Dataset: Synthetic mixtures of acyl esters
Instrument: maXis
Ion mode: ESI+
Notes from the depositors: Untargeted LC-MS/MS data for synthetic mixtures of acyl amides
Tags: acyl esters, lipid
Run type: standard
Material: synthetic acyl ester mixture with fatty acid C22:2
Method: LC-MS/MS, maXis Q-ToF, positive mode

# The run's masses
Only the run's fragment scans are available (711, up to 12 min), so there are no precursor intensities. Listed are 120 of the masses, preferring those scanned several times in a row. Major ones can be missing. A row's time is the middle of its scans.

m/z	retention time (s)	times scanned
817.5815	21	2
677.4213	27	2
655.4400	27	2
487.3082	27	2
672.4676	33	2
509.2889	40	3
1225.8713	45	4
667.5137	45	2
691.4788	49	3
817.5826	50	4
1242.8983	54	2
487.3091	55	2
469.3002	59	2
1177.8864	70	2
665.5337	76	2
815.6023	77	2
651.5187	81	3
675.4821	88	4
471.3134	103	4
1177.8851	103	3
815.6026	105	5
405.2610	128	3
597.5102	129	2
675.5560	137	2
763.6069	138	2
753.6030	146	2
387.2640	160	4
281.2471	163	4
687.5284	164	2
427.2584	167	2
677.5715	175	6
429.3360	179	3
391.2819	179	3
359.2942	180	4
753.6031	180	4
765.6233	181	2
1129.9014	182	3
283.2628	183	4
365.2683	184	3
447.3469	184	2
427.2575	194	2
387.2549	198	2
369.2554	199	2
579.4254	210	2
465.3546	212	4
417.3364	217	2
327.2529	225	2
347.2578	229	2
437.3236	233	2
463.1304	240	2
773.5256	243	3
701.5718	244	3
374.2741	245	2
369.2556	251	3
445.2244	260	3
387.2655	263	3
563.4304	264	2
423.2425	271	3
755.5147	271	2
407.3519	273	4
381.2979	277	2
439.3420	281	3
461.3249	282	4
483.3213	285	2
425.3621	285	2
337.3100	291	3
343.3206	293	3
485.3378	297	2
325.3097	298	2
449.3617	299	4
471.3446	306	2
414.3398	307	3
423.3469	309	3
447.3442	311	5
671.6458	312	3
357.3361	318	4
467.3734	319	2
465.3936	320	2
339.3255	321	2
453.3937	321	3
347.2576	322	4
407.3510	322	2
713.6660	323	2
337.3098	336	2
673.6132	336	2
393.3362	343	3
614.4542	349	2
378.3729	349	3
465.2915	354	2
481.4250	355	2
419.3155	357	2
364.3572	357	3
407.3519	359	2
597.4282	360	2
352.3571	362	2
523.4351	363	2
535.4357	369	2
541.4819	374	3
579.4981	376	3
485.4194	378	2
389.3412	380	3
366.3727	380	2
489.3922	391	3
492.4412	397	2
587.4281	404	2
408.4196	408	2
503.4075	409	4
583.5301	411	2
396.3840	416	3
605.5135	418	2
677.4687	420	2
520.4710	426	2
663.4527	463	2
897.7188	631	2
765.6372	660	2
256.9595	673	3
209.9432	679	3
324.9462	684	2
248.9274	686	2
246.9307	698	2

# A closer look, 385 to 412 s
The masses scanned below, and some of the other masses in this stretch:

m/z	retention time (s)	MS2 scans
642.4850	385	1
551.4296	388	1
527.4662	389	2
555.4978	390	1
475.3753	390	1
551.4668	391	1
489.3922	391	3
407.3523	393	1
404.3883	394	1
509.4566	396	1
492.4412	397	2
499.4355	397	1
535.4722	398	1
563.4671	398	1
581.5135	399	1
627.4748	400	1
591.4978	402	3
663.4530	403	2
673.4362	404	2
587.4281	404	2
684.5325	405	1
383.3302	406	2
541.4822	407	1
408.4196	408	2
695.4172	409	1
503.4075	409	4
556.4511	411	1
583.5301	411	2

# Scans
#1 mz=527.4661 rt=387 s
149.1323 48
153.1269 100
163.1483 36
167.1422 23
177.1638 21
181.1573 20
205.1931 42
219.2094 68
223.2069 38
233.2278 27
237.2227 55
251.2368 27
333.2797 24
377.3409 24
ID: Likely formula C32H62O5 ([M+H]+, ion C32H63O5+). (p = 0.74).
Peak assignments:
- 167.1422: C11H19O+
- 219.2094: C16H27+
- 251.2368: C17H31O+

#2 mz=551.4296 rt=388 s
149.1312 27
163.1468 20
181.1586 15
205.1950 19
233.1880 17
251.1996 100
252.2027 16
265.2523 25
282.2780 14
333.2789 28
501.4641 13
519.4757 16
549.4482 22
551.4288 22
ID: Best ion formula, uncertain: C33H59O6+. (p = 0.57).
Peak assignments:
- 181.1586: C12H21O+
- 205.1950: C15H25+
- 251.1996: C16H27O2+
- 265.2523: C18H33O+
- 551.4288: C33H59O6+ (precursor)

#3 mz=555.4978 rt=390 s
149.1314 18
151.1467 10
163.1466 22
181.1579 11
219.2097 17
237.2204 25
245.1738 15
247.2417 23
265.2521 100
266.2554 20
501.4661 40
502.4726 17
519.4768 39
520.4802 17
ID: Best ion formula, uncertain: C34H67O5+. This scan alone may not settle the call. (p = 0.77).
Peak assignments:
- 181.1579: C12H21O+
- 219.2097: C16H27+
- 237.2204: C16H29O+
- 245.1738: C13H25O4+
- 247.2417: C18H31+
- 265.2521: C18H33O+
- 501.4661: C34H61O2+
- 502.4726: C34H62O2+•
- 519.4768: C34H63O3+

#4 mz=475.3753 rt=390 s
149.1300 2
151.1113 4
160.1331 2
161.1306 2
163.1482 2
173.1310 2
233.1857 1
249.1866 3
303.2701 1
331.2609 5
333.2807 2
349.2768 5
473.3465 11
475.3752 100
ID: Ion formula C28H52NaO4+; adduct and structure open. Another ion of the same compound would help confirm this.

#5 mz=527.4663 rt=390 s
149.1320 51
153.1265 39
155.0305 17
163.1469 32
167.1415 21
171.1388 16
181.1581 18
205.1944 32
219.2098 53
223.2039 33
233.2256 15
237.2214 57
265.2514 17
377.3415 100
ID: Likely formula C32H62O5 ([M+H]+, ion C32H63O5+). (p = 0.74).
Peak assignments:
- 181.1581: C12H21O+
- 205.1944: C15H25+
- 219.2098: C16H27+
- 233.2256: C17H29+
- 237.2214: C16H29O+
- 265.2514: C18H33O+

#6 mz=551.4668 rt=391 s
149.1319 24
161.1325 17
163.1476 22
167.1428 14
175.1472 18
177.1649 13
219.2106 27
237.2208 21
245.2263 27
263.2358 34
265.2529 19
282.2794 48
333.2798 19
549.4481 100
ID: Best ion formula, uncertain: C34H63O5+. (p = 0.80).
Peak assignments:
- 167.1428: C11H19O+
- 219.2106: C16H27+
- 237.2208: C16H29O+
- 245.2263: C18H29+
- 263.2358: C18H31O+
- 265.2529: C18H33O+

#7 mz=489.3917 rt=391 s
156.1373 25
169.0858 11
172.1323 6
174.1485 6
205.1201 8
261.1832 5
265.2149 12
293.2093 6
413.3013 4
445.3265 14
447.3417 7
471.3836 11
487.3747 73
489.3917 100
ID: Best ion formula, uncertain: C29H54NaO4+. Another ion of the same compound would help confirm this.

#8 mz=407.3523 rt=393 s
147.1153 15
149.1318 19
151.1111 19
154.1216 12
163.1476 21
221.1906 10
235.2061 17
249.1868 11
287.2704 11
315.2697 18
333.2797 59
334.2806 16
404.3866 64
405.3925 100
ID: Best ion formula, uncertain: C26H47O3+. Much of the strong signal is not assigned to this ion.

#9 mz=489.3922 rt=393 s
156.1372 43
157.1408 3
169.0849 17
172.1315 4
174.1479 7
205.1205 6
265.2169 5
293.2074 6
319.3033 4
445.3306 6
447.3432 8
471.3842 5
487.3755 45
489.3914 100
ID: Best ion formula, uncertain: C29H54NaO4+. Another ion of the same compound would help confirm this.

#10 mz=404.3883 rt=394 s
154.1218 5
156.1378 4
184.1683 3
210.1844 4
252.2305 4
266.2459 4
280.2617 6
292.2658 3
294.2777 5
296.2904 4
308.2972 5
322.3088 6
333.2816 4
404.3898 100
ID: Ion formula C27H50NO+; adduct and structure open. (p = 0.93).
Peak assignments:
- 154.1218: C9H16NO+
- 156.1378: C9H18NO+
- 184.1683: C11H22NO+
- 210.1844: C13H24NO+
- 252.2305: C16H30NO+
- 280.2617: C18H34NO+
- 294.2777: C19H36NO+
- 322.3088: C21H40NO+
- 404.3898: C27H50NO+ (precursor)
Possible structures for C27H49NO [M+H]+ (probability):
- N-nonyloctadeca-9,12,15-trienamide, CCC=CCC=CCC=CCCCCCCCC(=O)NCCCCCCCCC: 0.19
- something else: 0.81

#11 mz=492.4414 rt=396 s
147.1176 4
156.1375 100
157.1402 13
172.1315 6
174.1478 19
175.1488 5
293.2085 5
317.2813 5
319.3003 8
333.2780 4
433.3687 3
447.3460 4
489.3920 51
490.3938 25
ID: A weak lead: Cer 31:3;O2, C31H57NO3, [M+H]+. (p = 0.58).
Peak assignments:
- 156.1375: C9H18NO+
- 174.1478: C9H20NO2+
- 319.3003: C22H39O+

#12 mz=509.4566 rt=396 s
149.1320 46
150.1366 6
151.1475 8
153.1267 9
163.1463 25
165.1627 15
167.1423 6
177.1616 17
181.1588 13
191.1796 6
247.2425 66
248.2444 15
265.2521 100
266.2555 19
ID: Ion formula C32H61O4+; adduct and structure open. (p = 1.00).
Peak assignments:
- 151.1475: C11H19+
- 165.1627: C12H21+
- 167.1423: C11H19O+
- 181.1588: C12H21O+
- 191.1796: C14H23+
- 247.2425: C18H31+
- 265.2521: C18H33O+

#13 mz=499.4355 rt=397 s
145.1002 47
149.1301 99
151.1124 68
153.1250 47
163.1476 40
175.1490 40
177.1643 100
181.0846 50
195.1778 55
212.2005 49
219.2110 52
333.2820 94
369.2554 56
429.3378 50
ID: Best ion formula, uncertain: C30H59O5+. Much of the strong signal is not assigned to this ion.

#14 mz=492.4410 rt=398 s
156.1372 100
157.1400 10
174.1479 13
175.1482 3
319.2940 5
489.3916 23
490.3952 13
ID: A weak lead: Cer 31:3;O2, C31H57NO3, [M+H]+. (p = 0.59).
Peak assignments:
- 156.1372: C9H18NO+
- 174.1479: C9H20NO2+

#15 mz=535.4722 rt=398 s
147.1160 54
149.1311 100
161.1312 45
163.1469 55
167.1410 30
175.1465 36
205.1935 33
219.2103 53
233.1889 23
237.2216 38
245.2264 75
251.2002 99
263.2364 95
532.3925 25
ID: *OC(CCCCCCCCC)CC(=O)O with * = one 22:2 acyl chain, C34H62O4, [M+H]+ (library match).
Peak assignments:
- 219.2103: C16H27+
- 233.1889: C16H25O+
- 237.2216: C16H29O+
- 245.2264: C18H29+
- 251.2002: C16H27O2+
- 263.2364: C18H31O+

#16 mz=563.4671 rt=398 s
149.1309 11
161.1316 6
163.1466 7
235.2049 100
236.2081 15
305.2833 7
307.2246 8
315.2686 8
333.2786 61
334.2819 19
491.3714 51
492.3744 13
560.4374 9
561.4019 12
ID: Best ion formula, uncertain: C35H63O5+. (p = 0.68).
Peak assignments:
- 235.2049: C16H27O+
- 305.2833: C21H37O+
- 315.2686: C22H35O+
- 491.3714: C30H51O5+

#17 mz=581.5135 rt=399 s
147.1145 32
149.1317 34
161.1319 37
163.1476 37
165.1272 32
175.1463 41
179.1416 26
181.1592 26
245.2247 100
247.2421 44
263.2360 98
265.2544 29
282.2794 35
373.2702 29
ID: Ion formula C36H69O5+; adduct and structure open.

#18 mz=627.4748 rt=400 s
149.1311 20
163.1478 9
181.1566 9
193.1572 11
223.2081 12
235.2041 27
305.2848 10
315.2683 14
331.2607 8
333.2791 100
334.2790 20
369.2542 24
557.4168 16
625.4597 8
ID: No formula scored well. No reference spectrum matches.

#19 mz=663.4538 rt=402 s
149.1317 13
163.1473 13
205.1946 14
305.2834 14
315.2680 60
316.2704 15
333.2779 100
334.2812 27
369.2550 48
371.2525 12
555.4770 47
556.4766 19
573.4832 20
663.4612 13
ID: No formula scored well. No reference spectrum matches.

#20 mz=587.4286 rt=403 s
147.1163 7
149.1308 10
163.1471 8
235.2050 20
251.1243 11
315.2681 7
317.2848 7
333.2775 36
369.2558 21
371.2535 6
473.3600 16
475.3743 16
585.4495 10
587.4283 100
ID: No formula scored well. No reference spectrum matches.

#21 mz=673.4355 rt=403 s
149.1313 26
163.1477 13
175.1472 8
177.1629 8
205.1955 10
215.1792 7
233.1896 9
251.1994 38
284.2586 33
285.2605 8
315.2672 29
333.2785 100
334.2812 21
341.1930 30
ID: No formula scored well. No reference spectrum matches.

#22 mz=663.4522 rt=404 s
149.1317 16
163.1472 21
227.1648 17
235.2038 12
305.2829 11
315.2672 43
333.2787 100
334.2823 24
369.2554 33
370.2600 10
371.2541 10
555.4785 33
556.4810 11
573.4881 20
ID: No formula scored well. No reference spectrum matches.

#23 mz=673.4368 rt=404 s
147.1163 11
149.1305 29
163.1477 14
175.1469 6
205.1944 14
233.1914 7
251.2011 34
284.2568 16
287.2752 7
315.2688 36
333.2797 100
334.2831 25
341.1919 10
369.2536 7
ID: No formula scored well. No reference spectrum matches.

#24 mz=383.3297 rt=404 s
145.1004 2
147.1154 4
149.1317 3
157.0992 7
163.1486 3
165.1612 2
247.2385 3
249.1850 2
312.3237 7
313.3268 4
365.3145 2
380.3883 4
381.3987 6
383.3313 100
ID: Best ion formula, uncertain: C27H43O+. This scan alone may not settle the call.

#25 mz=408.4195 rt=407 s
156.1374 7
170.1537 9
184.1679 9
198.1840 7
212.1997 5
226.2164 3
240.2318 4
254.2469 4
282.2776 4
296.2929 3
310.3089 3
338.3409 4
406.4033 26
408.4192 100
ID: Tentatively CCCCCCCCC=CCCCCCCCCCCCC(=O)NCCCCC or a related isomer (C27H53NO, [M+H]+). (p = 0.53).
Peak assignments:
- 156.1374: C9H18NO+
- 170.1537: C10H20NO+
- 198.1840: C12H24NO+
- 212.1997: C13H26NO+
- 226.2164: C14H28NO+
- 240.2318: C15H30NO+
- 254.2469: C16H32NO+
- 282.2776: C18H36NO+
- 296.2929: C19H38NO+
- 310.3089: C20H40NO+
- 338.3409: C22H44NO+
- 408.4192: C27H54NO+ (precursor)

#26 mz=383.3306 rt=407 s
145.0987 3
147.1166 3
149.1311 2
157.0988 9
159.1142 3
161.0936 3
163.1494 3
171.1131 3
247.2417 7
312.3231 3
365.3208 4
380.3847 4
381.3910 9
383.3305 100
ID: Likely formula C27H42O ([M+H]+, ion C27H43O+).

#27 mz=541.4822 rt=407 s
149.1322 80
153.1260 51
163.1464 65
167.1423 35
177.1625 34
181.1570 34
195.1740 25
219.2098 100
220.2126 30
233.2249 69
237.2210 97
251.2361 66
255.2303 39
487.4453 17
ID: Formula candidates: C33H65O5+ 0.79. The first would be C33H64O5 as [M+H]+. If C33H65O5+: assigned ions: 255.2303 C16H31O2+, 251.2361 C17H31O+, 237.2210 C16H29O+, 233.2249 C17H29+, 219.2098 C16H27+, 195.1740 C13H23O+, 167.1423 C11H19O+. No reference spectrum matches.

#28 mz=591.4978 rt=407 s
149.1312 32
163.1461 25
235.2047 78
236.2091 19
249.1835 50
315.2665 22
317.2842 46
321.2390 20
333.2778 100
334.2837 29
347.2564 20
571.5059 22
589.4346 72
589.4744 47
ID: Ion formula C37H67O5+; adduct and structure open. (p = 0.94).
Peak assignments:
- 235.2047: C16H27O+
- 249.1835: C16H25O2+
- 315.2665: C22H35O+
- 317.2842: C22H37O+
- 347.2564: C22H35O3+

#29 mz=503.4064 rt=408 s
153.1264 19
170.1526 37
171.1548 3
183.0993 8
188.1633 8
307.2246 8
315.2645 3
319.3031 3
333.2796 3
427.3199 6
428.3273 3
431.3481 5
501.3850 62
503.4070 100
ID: Best ion formula, uncertain: C30H56NaO4+. Another ion of the same compound would help confirm this.

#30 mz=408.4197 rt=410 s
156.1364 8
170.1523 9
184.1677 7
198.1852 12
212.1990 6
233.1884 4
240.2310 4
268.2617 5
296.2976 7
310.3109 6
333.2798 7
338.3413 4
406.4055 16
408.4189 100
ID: Best ion formula, uncertain: C27H54NO+. This scan alone may not settle the call.

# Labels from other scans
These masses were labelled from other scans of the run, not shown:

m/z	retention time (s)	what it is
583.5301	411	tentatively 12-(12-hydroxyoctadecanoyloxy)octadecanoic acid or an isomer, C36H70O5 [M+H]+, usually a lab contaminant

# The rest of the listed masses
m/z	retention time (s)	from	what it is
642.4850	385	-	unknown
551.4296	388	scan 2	tentatively C33H59O6+
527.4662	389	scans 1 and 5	probably C32H62O5 [M+H]+
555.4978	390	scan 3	tentatively C34H67O5+
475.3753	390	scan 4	probably C28H52NaO4+
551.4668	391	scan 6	tentatively C34H63O5+
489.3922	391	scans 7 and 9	tentatively C29H54NaO4+
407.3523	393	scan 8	tentatively C26H47O3+ (the spectrum may be mixed)
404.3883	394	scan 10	C27H50NO+
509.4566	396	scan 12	C32H61O4+
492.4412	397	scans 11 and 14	tentatively Cer 31:3;O2, C31H57NO3 [M+H]+
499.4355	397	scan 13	tentatively C30H59O5+ (the spectrum may be mixed)
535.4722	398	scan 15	probably C34H62O4 [M+H]+
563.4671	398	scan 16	tentatively C35H63O5+
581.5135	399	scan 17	probably C36H69O5+
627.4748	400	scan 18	unknown
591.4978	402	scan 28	C37H67O5+
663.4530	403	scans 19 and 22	unknown
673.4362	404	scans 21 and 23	unknown
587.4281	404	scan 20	unknown
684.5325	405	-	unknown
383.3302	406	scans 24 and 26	probably C27H42O [M+H]+
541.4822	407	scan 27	unknown
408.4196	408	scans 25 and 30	tentatively CCCCCCCCC=CCCCCCCCCCCCC(=O)NCCCCC or an isomer, C27H53NO [M+H]+, usually a lab contaminant
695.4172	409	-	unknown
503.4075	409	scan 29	tentatively C30H56NaO4+
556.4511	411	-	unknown